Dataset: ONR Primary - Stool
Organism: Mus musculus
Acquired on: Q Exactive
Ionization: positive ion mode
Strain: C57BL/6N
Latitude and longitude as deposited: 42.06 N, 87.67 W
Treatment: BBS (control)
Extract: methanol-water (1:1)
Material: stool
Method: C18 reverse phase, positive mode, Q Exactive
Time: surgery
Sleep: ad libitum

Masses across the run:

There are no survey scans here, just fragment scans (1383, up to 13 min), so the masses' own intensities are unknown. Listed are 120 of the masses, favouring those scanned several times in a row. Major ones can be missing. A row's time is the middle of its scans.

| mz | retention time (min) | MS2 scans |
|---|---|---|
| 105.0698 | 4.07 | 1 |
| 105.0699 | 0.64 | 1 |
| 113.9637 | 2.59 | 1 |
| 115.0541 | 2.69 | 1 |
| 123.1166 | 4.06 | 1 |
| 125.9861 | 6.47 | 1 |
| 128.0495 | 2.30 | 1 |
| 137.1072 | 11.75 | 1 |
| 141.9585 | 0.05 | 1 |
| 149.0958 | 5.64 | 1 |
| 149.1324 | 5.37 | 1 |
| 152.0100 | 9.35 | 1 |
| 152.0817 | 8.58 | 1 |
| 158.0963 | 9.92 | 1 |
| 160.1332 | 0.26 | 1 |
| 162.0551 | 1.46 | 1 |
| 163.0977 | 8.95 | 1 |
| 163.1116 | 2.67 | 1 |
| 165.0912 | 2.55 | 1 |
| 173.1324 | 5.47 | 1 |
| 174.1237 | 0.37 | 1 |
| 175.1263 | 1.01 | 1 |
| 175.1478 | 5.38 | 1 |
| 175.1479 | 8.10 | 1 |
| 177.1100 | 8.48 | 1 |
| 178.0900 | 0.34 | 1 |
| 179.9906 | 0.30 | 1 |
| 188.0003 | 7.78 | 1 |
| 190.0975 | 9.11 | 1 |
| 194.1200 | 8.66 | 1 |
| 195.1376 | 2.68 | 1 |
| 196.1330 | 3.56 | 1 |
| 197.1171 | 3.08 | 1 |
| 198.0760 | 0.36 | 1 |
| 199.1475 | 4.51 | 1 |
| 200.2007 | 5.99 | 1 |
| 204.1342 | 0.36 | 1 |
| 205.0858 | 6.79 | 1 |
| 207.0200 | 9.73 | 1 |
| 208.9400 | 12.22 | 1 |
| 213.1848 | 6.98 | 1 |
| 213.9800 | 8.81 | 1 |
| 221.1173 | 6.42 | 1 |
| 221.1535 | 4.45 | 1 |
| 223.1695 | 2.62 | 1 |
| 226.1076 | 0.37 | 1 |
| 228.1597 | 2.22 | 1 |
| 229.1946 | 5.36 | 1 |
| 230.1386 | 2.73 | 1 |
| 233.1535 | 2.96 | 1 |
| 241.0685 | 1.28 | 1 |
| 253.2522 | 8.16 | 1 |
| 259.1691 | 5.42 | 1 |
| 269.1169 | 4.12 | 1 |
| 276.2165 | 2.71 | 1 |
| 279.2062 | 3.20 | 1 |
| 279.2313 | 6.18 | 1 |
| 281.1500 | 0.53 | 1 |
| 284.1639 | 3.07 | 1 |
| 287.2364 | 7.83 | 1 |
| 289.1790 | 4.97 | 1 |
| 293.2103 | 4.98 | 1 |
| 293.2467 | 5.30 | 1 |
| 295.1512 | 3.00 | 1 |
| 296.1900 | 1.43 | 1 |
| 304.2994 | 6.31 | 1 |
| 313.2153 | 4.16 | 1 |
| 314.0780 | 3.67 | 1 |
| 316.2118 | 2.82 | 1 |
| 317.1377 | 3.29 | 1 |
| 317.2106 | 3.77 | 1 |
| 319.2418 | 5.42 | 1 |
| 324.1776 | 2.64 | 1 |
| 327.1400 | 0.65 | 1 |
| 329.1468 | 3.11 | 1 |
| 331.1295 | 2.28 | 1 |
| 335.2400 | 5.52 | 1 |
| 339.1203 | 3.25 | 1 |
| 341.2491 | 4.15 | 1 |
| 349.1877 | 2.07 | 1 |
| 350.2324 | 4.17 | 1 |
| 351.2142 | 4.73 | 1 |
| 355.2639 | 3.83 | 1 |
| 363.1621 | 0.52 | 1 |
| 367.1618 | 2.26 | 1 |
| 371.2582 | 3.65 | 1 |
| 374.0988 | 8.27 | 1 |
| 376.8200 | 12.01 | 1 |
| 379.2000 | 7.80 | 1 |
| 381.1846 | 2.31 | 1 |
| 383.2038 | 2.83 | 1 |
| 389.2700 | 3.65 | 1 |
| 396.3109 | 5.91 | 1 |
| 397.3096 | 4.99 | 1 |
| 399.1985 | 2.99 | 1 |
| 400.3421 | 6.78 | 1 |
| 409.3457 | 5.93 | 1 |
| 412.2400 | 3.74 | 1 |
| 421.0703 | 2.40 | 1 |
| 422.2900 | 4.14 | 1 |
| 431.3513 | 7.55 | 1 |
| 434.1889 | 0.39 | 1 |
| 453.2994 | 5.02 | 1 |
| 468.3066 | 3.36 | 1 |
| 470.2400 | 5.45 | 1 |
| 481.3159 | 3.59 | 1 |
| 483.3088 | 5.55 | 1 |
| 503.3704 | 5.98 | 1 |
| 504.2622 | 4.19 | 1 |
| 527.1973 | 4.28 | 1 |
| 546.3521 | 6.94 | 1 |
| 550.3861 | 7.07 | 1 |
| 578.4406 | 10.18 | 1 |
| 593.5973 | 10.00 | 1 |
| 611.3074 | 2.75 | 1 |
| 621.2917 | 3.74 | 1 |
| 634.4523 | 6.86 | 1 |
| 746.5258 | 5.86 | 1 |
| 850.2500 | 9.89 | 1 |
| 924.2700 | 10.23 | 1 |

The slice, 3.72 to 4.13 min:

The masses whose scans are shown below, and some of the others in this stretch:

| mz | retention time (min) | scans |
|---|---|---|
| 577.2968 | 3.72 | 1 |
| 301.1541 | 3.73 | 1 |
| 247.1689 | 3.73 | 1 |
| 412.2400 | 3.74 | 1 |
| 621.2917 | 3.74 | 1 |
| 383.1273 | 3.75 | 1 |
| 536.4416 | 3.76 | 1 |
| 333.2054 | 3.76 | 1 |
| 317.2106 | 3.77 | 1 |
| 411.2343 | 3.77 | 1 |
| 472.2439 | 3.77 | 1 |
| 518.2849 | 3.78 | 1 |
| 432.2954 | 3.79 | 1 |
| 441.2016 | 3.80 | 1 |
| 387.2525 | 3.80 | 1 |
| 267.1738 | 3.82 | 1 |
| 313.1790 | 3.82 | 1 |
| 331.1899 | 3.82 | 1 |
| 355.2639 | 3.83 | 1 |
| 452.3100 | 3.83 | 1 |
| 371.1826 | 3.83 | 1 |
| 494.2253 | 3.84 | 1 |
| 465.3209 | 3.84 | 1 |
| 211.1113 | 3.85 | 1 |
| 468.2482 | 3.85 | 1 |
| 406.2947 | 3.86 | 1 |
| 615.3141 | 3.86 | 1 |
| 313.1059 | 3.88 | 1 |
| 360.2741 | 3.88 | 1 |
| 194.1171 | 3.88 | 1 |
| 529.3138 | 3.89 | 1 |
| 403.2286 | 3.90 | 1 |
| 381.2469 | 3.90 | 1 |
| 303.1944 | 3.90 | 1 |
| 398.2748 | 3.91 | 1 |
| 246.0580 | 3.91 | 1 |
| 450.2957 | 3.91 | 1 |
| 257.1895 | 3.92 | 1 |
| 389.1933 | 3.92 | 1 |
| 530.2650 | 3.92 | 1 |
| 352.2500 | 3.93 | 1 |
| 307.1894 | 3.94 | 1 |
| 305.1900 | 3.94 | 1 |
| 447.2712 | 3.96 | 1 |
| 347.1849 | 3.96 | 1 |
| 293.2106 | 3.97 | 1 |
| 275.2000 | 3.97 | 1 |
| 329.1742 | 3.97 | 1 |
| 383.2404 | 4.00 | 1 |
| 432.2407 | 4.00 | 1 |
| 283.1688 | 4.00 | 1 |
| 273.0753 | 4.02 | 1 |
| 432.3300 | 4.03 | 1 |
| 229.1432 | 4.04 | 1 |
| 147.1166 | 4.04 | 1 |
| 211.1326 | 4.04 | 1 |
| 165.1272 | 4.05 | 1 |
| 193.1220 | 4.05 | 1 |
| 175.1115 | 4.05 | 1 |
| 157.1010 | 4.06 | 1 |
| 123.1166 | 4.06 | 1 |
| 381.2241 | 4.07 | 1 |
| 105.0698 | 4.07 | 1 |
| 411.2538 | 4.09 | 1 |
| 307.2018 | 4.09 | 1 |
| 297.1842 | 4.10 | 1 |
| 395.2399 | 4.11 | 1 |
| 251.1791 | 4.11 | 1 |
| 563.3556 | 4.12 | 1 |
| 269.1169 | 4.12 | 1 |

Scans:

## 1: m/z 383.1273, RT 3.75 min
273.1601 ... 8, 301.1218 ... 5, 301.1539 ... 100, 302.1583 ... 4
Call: Ranked ion formulas (unconfirmed): C17H23N2O6S+, score 0.24.

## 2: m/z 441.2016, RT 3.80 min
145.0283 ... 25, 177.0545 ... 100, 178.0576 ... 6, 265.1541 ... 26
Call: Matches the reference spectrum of Diferuloyl putrescine. Formula C24H28N2O6, ion [M+H]+, structure COc1cc(C=CC(=O)NCCCCNC(=O)C=Cc2ccc(O)c(OC)c2)ccc1O. Regioisomers cannot be ruled out by MS2.
Annotated peaks:
- 265.1541 C14H21N2O3+ (*NCCCCNC(=O)C=Cc1ccc(O)c(OC)c1)
- 177.0545 C10H9O3+ feruloyl acylium
- 145.0283 C9H5O2+

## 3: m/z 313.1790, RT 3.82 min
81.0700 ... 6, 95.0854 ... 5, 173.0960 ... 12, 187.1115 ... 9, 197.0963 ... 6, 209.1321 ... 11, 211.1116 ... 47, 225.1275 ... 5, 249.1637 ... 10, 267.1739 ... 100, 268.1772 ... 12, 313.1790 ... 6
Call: The ion is C20H25O3+.
Annotated peaks:
- 313.1790 C20H25O3+ precursor
- 267.1739 C19H23O+
- 249.1637 C19H21+
- 225.1275 C16H17O+
- 211.1116 C15H15O+
- 209.1321 C16H17+
- 197.0963 C14H13O+
- 187.1115 C13H15O+
- 173.0960 C12H13O+
- 95.0854 C7H11+
- 81.0700 C6H9+

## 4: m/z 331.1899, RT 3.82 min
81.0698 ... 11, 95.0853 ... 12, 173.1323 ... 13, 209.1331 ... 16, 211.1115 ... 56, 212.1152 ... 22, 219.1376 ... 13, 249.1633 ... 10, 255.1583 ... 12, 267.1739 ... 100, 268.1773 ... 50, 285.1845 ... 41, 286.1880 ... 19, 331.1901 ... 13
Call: Tentatively 15-Hydroxy-7-oxodehydroabietic acid, CC(C)(O)c1ccc2c(c1)C(=O)CC1C(C)(C(=O)O)CCCC21C or a related isomer (C20H26O4, [M+H]+). Likely class: Prenol lipids.
Annotated peaks:
- 331.1901 C20H27O4+ precursor
- 285.1845 C19H25O2+
- 267.1739 C19H23O+
- 255.1583 C14H23O4+
- 249.1633 C19H21+
- 219.1376 C14H19O2+
- 211.1115 C15H15O+
- 209.1331 C16H17+
- 173.1323 C13H17+
- 95.0853 C7H11+
- 81.0698 C6H9+
Structure candidates for C20H26O4 [M+H]+, most likely first:
- 15-Hydroxy-7-oxodehydroabietic acid, CC(C)(O)c1ccc2c(c1)C(=O)CC1C(C)(C(=O)O)CCCC21C (0.24)
- C=C(CO)c1ccc2c(c1)C(O)CC1C(C)(C(=O)O)CCCC21C (0.12)
- something else (0.64)

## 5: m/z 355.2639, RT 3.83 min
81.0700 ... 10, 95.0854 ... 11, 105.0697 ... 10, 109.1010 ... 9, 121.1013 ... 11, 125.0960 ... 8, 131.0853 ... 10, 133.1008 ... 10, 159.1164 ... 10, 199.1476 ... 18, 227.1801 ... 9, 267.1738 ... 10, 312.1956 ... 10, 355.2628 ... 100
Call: The ion is C24H35O2+.
Annotated peaks:
- 355.2628 C24H35O2+ precursor
- 267.1738 C19H23O+
- 227.1801 C17H23+
- 199.1476 C15H19+
- 159.1164 C12H15+
- 133.1008 C10H13+
- 131.0853 C10H11+
- 125.0960 C8H13O+
- 121.1013 C9H13+
- 109.1010 C8H13+
- 105.0697 C8H9+
- 95.0854 C7H11+
- 81.0700 C6H9+
Structure candidates for C24H38O4 [M+H-2H2O]+, most likely first:
- Apocholic acid, CC(CCC(=O)O)C1CCC2=C3CCC4CC(O)CCC4(C)C3CC(O)C21C (0.15)
- 7alpha-hydroxy-3-oxo-5beta-cholan-24-oate, CC(CCC(=O)O)C1CCC2C3C(O)CC4CC(=O)CCC4(C)C3CCC12C (0.06)
- CC(CCC(=O)O)C1CCC2C3CC(=O)C4CC(O)CCC4(C)C3CCC12C (0.06)
- something else (0.73)

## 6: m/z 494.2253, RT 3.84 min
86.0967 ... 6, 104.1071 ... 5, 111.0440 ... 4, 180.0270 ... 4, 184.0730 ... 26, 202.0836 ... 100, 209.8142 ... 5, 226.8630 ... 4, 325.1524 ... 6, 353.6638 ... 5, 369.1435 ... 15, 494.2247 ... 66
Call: Fragments with one fitting formula: 86.0967 C5H12N+. Ranked ion formulas (unconfirmed): C25H33N3NaO6+, score 0.15.

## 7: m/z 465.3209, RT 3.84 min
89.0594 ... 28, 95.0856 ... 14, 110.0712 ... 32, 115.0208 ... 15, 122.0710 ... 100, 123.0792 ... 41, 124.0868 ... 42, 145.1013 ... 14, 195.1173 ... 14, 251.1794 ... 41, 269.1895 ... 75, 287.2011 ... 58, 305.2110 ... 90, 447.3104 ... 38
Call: Ion formula probably C27H45O6+. A better scan would help confirm this.
Annotated peaks:
- 447.3104 C27H43O5+
- 305.2110 C19H29O3+
- 287.2011 C19H27O2+
- 251.1794 C19H23+
- 195.1173 C15H15+
- 145.1013 C11H13+
- 95.0856 C7H11+
Structure candidates for C27H44O6 [M+H]+, most likely first:
- CC1COC2(OC3CC4C5CC(O)C6CC(O)CCC6(C)C5CCC4(C)C3C2C)C(O)C1O (0.11)
- something else (0.89)

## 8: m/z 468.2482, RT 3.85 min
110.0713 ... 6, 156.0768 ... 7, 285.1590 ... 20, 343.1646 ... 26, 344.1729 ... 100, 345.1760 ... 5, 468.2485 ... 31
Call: Ion formula probably C26H34N3O5+. This spectrum alone may not be enough to confirm it.
Annotated peaks:
- 468.2485 C26H34N3O5+ precursor
- 344.1729 C19H24N2O4+•
- 343.1646 C19H23N2O4+
- 285.1590 C17H21N2O2+
- 156.0768 C6H10N3O2+
- 110.0713 C5H8N3+

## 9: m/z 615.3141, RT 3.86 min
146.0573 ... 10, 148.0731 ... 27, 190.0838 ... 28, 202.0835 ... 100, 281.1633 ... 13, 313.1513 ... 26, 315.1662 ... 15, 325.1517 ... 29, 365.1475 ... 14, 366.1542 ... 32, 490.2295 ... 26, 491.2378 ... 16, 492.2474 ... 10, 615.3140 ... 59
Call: [M+Na]+ of C33H44N4O6; best candidate, uncertain: Urobilinogen, CCC1=C(C)C(Cc2[nH]c(Cc3[nH]c(CC4NC(=O)C(C)=C4CC)c(C)c3CCC(=O)O)c(CCC(=O)O)c2C)NC1=O. Likely class: Tetrapyrroles and derivatives.
Annotated peaks:
- 615.3140 C33H44N4NaO6+ precursor
- 490.2295 C26H33N3NaO5+
- 365.1475 C19H22N2NaO4+
- 315.1662 C13H23N4O5+
- 281.1633 C16H22N2NaO+
- 202.0835 C10H13NNaO2+
- 190.0838 C9H13NNaO2+
- 148.0731 C7H11NNaO+
- 146.0573 C7H9NNaO+
Structure candidates for C33H44N4O6 [M+Na]+, most likely first:
- Urobilinogen, CCC1=C(C)C(Cc2[nH]c(Cc3[nH]c(CC4NC(=O)C(C)=C4CC)c(C)c3CCC(=O)O)c(CCC(=O)O)c2C)NC1=O (0.64)
- CCC1=C(C)C(Cc2[nH]c(Cc3[nH]c(CC4NC(=O)C(CC)=C4C)c(C)c3CCC(=O)O)c(CCC(=O)O)c2C)NC1=O (0.04)
- something else (0.32)

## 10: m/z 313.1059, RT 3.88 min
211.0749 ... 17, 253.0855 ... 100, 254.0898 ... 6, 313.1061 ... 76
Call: Ion formula probably C18H17O5+.
Annotated peaks:
- 313.1061 C18H17O5+ precursor
- 253.0855 C16H13O3+
- 211.0749 C14H11O2+
Structure candidates for C18H16O5 [M+H]+, most likely first:
- Combretastatin D-1, O=C1CCc2ccc(O)c(c2)Oc2ccc(cc2)C2OC2CO1 (0.26)
- O=C1CCc2ccc(O)c(c2)Oc2cccc(c2)C2OC2CO1 (0.04)
- something else (0.70)

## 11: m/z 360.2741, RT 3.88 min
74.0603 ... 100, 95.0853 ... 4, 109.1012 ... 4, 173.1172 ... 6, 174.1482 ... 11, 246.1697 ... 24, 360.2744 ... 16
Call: Ion formula probably C19H38NO5+. A better scan would help confirm this.
Annotated peaks:
- 360.2744 C19H38NO5+ precursor
- 246.1697 C12H24NO4+
- 174.1482 C9H20NO2+
- 173.1172 C9H17O3+
- 109.1012 C8H13+
- 95.0853 C7H11+
- 74.0603 C3H8NO+

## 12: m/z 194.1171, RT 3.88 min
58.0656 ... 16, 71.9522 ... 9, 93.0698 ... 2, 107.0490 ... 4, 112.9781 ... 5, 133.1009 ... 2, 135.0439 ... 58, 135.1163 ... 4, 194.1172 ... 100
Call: Likely formula C11H16NO2 ([M]+, ion C11H16NO2+).
Annotated peaks:
- 194.1172 C11H16NO2+ precursor
- 135.1163 C10H15+
- 135.0439 C8H7O2+
- 133.1009 C10H13+
- 107.0490 C7H7O+
- 93.0698 C7H9+
- 58.0656 C3H8N+
Structure candidates for C11H16NO2 [M]+, most likely first:
- (4-carboxyphenyl)methyl-trimethylazanium, C[N+](C)(C)Cc1ccc(C(=O)O)cc1 (0.48)
- (3-carboxyphenyl)methyl-trimethylazanium, C[N+](C)(C)Cc1cccc(C(=O)O)c1 (0.03)
- something else (0.49)

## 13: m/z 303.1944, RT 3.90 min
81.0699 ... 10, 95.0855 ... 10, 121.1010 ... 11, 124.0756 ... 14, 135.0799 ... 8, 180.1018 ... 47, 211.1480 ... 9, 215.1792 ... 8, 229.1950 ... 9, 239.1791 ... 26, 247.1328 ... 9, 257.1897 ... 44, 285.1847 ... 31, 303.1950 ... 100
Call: The ion is C19H27O3+. A better scan would help confirm this.
Annotated peaks:
- 303.1950 C19H27O3+ precursor
- 285.1847 C19H25O2+
- 257.1897 C18H25O+
- 247.1328 C15H19O3+
- 239.1791 C18H23+
- 229.1950 C17H25+
- 215.1792 C16H23+
- 211.1480 C16H19+
- 135.0799 C9H11O+
- 121.1010 C9H13+
- 95.0855 C7H11+
- 81.0699 C6H9+

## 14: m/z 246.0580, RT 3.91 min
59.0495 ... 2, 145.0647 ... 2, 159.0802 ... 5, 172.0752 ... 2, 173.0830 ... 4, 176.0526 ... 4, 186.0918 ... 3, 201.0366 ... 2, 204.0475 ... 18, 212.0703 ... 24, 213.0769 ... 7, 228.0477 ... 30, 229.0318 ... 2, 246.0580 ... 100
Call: Likely formula C13H11NO2S ([M+H]+, ion C13H12NO2S+).
Annotated peaks:
- 246.0580 C13H12NO2S+ precursor
- 229.0318 C13H9O2S+
- 228.0477 C13H10NOS+
- 212.0703 C13H10NO2+
- 204.0475 C11H10NOS+
- 201.0366 C12H9OS+
- 186.0918 C12H12NO+
- 176.0526 C10H10NS+
- 173.0830 C11H11NO+•
- 172.0752 C11H10NO+
- 159.0802 C11H11O+
- 145.0647 C10H9O+
- 59.0495 C3H7O+

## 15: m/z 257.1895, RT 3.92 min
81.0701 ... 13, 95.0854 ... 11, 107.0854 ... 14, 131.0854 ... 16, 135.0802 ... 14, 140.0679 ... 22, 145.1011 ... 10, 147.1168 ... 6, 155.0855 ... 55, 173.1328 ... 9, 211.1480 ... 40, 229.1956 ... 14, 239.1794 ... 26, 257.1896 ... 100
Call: The ion is C18H25O+.
Annotated peaks:
- 257.1896 C18H25O+ precursor
- 239.1794 C18H23+
- 229.1956 C17H25+
- 211.1480 C16H19+
- 173.1328 C13H17+
- 155.0855 C12H11+
- 147.1168 C11H15+
- 145.1011 C11H13+
- 135.0802 C9H11O+
- 131.0854 C10H11+
- 107.0854 C8H11+
- 95.0854 C7H11+
- 81.0701 C6H9+

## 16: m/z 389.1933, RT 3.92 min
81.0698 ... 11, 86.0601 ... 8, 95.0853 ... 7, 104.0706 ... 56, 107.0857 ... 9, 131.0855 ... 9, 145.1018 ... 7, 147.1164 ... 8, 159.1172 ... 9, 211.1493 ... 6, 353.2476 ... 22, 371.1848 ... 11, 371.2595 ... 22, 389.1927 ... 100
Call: Likely formula C20H30O6 ([M+Na]+, ion C20H30NaO6+).

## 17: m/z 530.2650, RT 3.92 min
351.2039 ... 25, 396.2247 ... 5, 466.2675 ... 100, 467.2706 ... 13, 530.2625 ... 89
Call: Ranked ion formulas (unconfirmed): C21H45N3O8PS+, score 0.37; C26H41N3NaO5S+, score 0.15.

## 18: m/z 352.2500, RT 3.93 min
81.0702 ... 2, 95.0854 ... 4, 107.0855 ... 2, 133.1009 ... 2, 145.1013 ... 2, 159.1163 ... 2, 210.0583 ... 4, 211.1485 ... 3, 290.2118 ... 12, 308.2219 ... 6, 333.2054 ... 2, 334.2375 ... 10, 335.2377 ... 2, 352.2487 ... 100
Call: Ion formula probably C20H34NO4+.
Annotated peaks:
- 352.2487 C20H34NO4+ precursor
- 334.2375 C20H32NO3+
- 308.2219 C18H30NO3+
- 290.2118 C18H28NO2+
- 159.1163 C12H15+
- 145.1013 C11H13+
- 133.1009 C10H13+
- 107.0855 C8H11+
- 95.0854 C7H11+
- 81.0702 C6H9+

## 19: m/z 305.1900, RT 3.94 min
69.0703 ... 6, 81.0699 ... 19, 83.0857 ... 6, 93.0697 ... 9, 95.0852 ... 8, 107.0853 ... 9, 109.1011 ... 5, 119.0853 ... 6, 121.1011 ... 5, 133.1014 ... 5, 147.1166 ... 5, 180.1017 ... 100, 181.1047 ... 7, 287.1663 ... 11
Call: Fragments with one fitting formula: 147.1166 C11H15+, 133.1014 C10H13+, 121.1011 C9H13+, 119.0853 C9H11+, 109.1011 C8H13+, 107.0853 C8H11+, 95.0852 C7H11+, 93.0697 C7H9+, 83.0857 C6H11+, 81.0699 C6H9+, 69.0703 C5H9+.

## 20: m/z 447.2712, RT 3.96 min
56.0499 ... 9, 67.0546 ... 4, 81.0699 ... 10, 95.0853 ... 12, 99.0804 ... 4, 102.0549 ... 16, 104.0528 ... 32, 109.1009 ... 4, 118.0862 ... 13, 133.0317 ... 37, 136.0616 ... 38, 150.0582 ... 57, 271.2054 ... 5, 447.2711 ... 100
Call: Ion formula probably C24H40NaO6+. Much of the strong signal is not assigned to this ion.

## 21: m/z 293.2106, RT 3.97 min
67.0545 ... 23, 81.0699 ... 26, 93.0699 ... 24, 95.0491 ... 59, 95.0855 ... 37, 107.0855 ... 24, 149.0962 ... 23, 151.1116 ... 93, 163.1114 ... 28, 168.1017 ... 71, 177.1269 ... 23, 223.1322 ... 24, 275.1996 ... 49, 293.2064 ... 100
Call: Losses from the precursor: H2O to 275.1996. Fragments with one fitting formula: 151.1116 C10H15O+, 149.0962 C10H13O+, 107.0855 C8H11+, 95.0855 C7H11+, 95.0491 C6H7O+, 93.0699 C7H9+, 81.0699 C6H9+, 67.0545 C5H7+.

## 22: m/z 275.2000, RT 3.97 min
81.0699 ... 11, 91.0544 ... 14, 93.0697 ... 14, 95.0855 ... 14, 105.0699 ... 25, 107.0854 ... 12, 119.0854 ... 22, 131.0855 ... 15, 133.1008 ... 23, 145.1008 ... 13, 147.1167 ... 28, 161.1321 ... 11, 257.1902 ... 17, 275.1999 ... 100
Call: The ion is C18H27O2+. Likely class: Fatty Acyls.
Annotated peaks:
- 275.1999 C18H27O2+ precursor
- 257.1902 C18H25O+
- 161.1321 C12H17+
- 147.1167 C11H15+
- 145.1008 C11H13+
- 133.1008 C10H13+
- 131.0855 C10H11+
- 119.0854 C9H11+
- 107.0854 C8H11+
- 105.0699 C8H9+
- 95.0855 C7H11+
- 93.0697 C7H9+
- 91.0544 C7H7+
- 81.0699 C6H9+

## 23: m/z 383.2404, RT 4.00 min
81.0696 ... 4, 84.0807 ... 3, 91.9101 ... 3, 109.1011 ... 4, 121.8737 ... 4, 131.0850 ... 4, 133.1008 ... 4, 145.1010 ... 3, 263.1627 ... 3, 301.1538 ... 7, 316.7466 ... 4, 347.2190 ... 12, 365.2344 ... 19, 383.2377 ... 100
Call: Losses from the precursor: 2 H2O to 347.2190. Fragments with one fitting formula: 145.1010 C11H13+, 133.1008 C10H13+, 131.0850 C10H11+, 109.1011 C8H13+, 84.0807 C5H10N+, 81.0696 C6H9+.

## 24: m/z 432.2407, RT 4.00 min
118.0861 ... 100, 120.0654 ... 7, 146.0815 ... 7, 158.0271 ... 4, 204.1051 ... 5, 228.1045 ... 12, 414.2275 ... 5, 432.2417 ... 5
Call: Ranked ion formulas (unconfirmed): C21H38NO6S+, score 0.90. If right, neutral C21H37NO6S, [M+H]+. Assuming C21H38NO6S+: fragment formulas: 228.1045 C11H18NO2S+, 204.1051 C9H18NO2S+, 158.0271 C6H8NO2S+, 146.0815 C6H12NO3+, 120.0654 C4H10NO3+, 118.0861 C5H12NO2+.

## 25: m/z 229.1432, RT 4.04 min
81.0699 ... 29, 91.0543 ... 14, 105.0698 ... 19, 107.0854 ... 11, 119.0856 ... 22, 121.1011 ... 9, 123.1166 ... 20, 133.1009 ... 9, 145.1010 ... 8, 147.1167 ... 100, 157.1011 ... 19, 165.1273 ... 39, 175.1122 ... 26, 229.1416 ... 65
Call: Level 3: C12H20O4 | [M+H]+ | FA 12:2;O2 or isomer. The places of the oxygens and of any double bond are not determined. Belongs to fatty acid.
Annotated peaks:
- 229.1416 C12H21O4+ precursor
- 175.1122 C12H15O+
- 165.1273 C11H17O+
- 157.1011 C12H13+
- 147.1167 C11H15+
- 133.1009 C10H13+
- 123.1166 C9H15+
- 121.1011 C9H13+
- 119.0856 C9H11+
- 107.0854 C8H11+
- 105.0698 C8H9+
- 91.0543 C7H7+
- 81.0699 C6H9+

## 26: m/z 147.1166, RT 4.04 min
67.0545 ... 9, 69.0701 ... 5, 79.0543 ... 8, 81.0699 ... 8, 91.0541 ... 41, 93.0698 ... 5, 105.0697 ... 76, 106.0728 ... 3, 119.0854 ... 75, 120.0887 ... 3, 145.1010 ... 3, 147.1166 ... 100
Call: The ion is C11H15+.
Annotated peaks:
- 147.1166 C11H15+ precursor
- 119.0854 C9H11+
- 105.0697 C8H9+
- 93.0698 C7H9+
- 91.0541 C7H7+
- 81.0699 C6H9+
- 79.0543 C6H7+
- 69.0701 C5H9+
- 67.0545 C5H7+

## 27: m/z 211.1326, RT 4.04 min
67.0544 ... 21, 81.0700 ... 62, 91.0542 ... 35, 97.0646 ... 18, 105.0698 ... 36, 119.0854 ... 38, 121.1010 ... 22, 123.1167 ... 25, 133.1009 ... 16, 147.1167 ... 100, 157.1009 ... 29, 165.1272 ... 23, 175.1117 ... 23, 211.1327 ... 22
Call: Elutes with scan 25, and the two masses fit one molecule, C12H20O4, as [M+H]+ there and [M+H-H2O]+ here. Tentatively the lipid FA 12:2;O2 (C12H20O4, [M+H-H2O]+).
Annotated peaks:
- 211.1327 C12H19O3+ precursor
- 175.1117 C12H15O+
- 165.1272 C11H17O+
- 157.1009 C12H13+
- 147.1167 C11H15+
- 133.1009 C10H13+
- 123.1167 C9H15+
- 121.1010 C9H13+
- 119.0854 C9H11+
- 105.0698 C8H9+
- 97.0646 C6H9O+
- 91.0542 C7H7+
- 81.0700 C6H9+
- 67.0544 C5H7+

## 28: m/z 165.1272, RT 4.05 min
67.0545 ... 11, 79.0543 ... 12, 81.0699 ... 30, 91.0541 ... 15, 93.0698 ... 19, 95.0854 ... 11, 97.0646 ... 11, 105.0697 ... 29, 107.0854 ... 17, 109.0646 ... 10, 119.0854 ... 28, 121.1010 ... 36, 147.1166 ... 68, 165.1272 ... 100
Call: The ion is C11H17O+. Likely class: Organooxygen compounds. May be an in-source fragment.
Annotated peaks:
- 165.1272 C11H17O+ precursor
- 147.1166 C11H15+
- 121.1010 C9H13+
- 119.0854 C9H11+
- 109.0646 C7H9O+
- 107.0854 C8H11+
- 105.0697 C8H9+
- 97.0646 C6H9O+
- 95.0854 C7H11+
- 93.0698 C7H9+
- 91.0541 C7H7+
- 81.0699 C6H9+
- 79.0543 C6H7+
- 67.0545 C5H7+

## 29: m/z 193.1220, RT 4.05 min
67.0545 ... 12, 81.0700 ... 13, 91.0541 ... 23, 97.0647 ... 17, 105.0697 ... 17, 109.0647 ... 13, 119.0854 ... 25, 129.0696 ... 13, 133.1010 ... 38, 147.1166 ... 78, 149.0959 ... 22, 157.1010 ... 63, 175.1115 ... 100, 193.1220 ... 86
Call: Appears at about the same time as scan 25, and the two masses fit one molecule, C12H20O4, as [M+H]+ there and [M+H-2H2O]+ here. That would make the ion C12H17O2+.
Annotated peaks:
- 193.1220 C12H17O2+ precursor
- 175.1115 C12H15O+
- 157.1010 C12H13+
- 149.0959 C10H13O+
- 147.1166 C11H15+
- 133.1010 C10H13+
- 129.0696 C10H9+
- 119.0854 C9H11+
- 109.0647 C7H9O+
- 105.0697 C8H9+
- 97.0647 C6H9O+
- 91.0541 C7H7+
- 81.0700 C6H9+
- 67.0545 C5H7+

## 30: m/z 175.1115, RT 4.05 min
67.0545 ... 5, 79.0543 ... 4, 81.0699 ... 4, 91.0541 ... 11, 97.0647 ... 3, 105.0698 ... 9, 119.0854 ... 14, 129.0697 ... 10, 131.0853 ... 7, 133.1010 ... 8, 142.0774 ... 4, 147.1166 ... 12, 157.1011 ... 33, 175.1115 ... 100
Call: The ion is C12H15O+. May be an in-source fragment.
Annotated peaks:
- 175.1115 C12H15O+ precursor
- 157.1011 C12H13+
- 147.1166 C11H15+
- 142.0774 C11H10+•
- 133.1010 C10H13+
- 131.0853 C10H11+
- 129.0697 C10H9+
- 119.0854 C9H11+
- 105.0698 C8H9+
- 97.0647 C6H9O+
- 91.0541 C7H7+
- 81.0699 C6H9+
- 79.0543 C6H7+
- 67.0545 C5H7+

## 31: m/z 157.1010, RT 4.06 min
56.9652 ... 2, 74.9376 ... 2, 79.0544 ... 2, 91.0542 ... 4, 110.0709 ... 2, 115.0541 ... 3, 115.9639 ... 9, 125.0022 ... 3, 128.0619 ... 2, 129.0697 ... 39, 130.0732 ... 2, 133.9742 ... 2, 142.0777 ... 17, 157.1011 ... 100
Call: The ion is C12H13+.
Annotated peaks:
- 157.1011 C12H13+ precursor
- 142.0777 C11H10+•
- 129.0697 C10H9+
- 115.0541 C9H7+
- 91.0542 C7H7+
- 79.0544 C6H7+

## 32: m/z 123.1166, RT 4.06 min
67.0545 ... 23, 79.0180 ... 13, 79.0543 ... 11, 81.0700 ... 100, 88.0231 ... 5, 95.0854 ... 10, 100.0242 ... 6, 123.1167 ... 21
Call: The ion is C9H15+. May be an in-source fragment.
Annotated peaks:
- 123.1167 C9H15+ precursor
- 95.0854 C7H11+
- 81.0700 C6H9+
- 79.0543 C6H7+
- 67.0545 C5H7+

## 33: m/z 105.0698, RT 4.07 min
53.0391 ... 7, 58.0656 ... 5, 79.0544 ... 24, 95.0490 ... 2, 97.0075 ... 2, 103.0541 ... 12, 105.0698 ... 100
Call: The ion is C8H9+.
Annotated peaks:
- 105.0698 C8H9+ precursor
- 79.0544 C6H7+
- 53.0391 C4H5+

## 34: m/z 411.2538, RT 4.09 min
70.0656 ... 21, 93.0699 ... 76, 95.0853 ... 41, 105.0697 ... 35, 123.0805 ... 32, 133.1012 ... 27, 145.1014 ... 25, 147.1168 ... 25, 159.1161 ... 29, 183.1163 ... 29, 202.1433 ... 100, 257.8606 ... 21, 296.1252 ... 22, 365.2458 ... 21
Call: Fragments with one fitting formula: 159.1161 C12H15+, 147.1168 C11H15+, 145.1014 C11H13+, 133.1012 C10H13+, 123.0805 C8H11O+, 105.0697 C8H9+, 95.0853 C7H11+, 93.0699 C7H9+, 70.0656 C4H8N+.

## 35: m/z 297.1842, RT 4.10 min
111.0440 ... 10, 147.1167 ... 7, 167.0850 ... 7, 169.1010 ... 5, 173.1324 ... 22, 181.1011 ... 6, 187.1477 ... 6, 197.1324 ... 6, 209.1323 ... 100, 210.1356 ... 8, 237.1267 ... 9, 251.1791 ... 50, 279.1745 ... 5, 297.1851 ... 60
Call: Likely formula C20H24O2 ([M+H]+, ion C20H25O2+).
Annotated peaks:
- 297.1851 C20H25O2+ precursor
- 279.1745 C20H23O+
- 251.1791 C19H23+
- 237.1267 C17H17O+
- 209.1323 C16H17+
- 197.1324 C15H17+
- 187.1477 C14H19+
- 181.1011 C14H13+
- 173.1324 C13H17+
- 169.1010 C13H13+
- 167.0850 C13H11+
- 147.1167 C11H15+
- 111.0440 C6H7O2+
Structure candidates for C20H24O2 [M+H]+, most likely first:
- CC(C)c1ccc2c(c1)CCC1C3=C(CCC21C)C(=O)OC3 (0.44)
- something else (0.56)

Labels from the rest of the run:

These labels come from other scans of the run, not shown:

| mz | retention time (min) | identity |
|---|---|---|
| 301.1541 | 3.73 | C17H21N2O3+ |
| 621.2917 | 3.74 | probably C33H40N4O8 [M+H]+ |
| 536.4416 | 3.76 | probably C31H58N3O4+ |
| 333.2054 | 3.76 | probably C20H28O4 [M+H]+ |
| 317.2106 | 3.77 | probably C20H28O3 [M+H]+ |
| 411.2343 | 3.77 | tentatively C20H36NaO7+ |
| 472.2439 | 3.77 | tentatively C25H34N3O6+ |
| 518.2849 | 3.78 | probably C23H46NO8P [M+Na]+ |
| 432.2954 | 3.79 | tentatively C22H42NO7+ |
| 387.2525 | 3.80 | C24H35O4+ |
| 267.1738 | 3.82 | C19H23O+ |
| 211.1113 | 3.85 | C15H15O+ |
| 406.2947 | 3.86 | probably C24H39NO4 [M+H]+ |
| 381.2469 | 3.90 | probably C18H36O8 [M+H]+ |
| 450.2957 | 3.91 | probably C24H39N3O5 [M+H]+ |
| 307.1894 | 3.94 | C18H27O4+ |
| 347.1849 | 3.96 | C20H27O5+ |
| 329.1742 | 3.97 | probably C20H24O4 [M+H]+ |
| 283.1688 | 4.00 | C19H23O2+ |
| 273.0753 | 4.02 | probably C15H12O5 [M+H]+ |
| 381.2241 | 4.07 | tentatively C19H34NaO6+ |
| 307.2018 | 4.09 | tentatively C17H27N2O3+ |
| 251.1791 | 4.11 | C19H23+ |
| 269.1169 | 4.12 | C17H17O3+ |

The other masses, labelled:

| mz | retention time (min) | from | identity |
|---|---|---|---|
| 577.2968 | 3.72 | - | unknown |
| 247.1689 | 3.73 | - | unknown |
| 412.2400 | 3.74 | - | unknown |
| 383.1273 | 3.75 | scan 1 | unknown |
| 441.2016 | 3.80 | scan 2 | putatively Diferuloyl putrescine, C24H28N2O6 [M+H]+ |
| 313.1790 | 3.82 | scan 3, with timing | probably [M+H-H2O]+ of the molecule that gives 331.1899 (tentatively 15-Hydroxy-7-oxodehydroabietic acid or an isomer) |
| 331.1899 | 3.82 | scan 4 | tentatively 15-Hydroxy-7-oxodehydroabietic acid or an isomer, C20H26O4 [M+H]+ |
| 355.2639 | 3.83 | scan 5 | C24H35O2+ |
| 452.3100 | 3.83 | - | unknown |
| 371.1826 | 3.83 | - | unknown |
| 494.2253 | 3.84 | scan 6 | unknown |
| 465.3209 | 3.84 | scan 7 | tentatively C27H45O6+ |
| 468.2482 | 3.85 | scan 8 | tentatively C26H34N3O5+ |
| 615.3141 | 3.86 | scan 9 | tentatively Urobilinogen, C33H44N4O6 [M+Na]+ |
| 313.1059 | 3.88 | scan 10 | tentatively C18H17O5+ |
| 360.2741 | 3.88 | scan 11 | tentatively C19H38NO5+ |
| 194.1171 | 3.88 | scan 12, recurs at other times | probably C11H16NO2 [M]+ (perhaps background, or a peak's tail) |
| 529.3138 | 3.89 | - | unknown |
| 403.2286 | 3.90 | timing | probably [M+Na]+ of the molecule that gives 381.2469 (C18H36O8) |
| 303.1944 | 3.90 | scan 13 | probably C19H27O3+ |
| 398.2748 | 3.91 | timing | probably [M+NH4]+ of the molecule that gives 381.2469 (C18H36O8) |
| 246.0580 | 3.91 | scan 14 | probably C13H11NO2S [M+H]+ |
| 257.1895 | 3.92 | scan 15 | C18H25O+ |
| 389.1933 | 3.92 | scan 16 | probably C20H30O6 [M+Na]+ |
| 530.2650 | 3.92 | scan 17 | unknown |
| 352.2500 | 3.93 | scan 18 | tentatively C20H34NO4+ |
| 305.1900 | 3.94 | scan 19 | unknown |
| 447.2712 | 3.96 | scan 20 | tentatively C24H40NaO6+ (the spectrum may be mixed) |
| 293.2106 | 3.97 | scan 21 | unknown |
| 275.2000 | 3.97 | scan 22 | C18H27O2+ |
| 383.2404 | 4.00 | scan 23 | unknown |
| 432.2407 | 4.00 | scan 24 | unknown |
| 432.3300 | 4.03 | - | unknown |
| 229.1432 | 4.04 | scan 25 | tentatively FA 12:2;O2 or an isomer, C12H20O4 [M+H]+ |
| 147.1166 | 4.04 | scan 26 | C11H15+ |
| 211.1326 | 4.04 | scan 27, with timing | probably [M+H-H2O]+ of the molecule that gives 229.1432 (tentatively FA 12:2;O2 or an isomer) |
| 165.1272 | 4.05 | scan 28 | C11H17O+ |
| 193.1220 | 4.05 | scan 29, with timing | probably [M+H-2H2O]+ of the molecule that gives 229.1432 (tentatively FA 12:2;O2 or an isomer) |
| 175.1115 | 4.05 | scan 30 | C12H15O+ |
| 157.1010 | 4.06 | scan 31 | C12H13+ |
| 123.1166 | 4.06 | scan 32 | C9H15+ |
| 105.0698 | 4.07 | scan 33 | C8H9+ |
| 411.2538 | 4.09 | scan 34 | unknown |
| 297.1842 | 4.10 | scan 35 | probably C20H24O2 [M+H]+ |
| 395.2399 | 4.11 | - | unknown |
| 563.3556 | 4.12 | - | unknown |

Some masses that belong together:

- At 3.82 min, 2 masses probably come from one molecule, tentatively 15-Hydroxy-7-oxodehydroabietic acid or an isomer (C20H26O4): 331.1899 [M+H]+ and 313.1790 [M+H-H2O]+.
- At 3.90 min, 3 masses probably come from one molecule, C18H36O8: 381.2469 [M+H]+, 403.2286 [M+Na]+ and 398.2748 [M+NH4]+.
- At 4.04 min, 3 masses probably come from one molecule, tentatively FA 12:2;O2 or an isomer (C12H20O4): 229.1432 [M+H]+, 211.1326 [M+H-H2O]+ and 193.1220 [M+H-2H2O]+.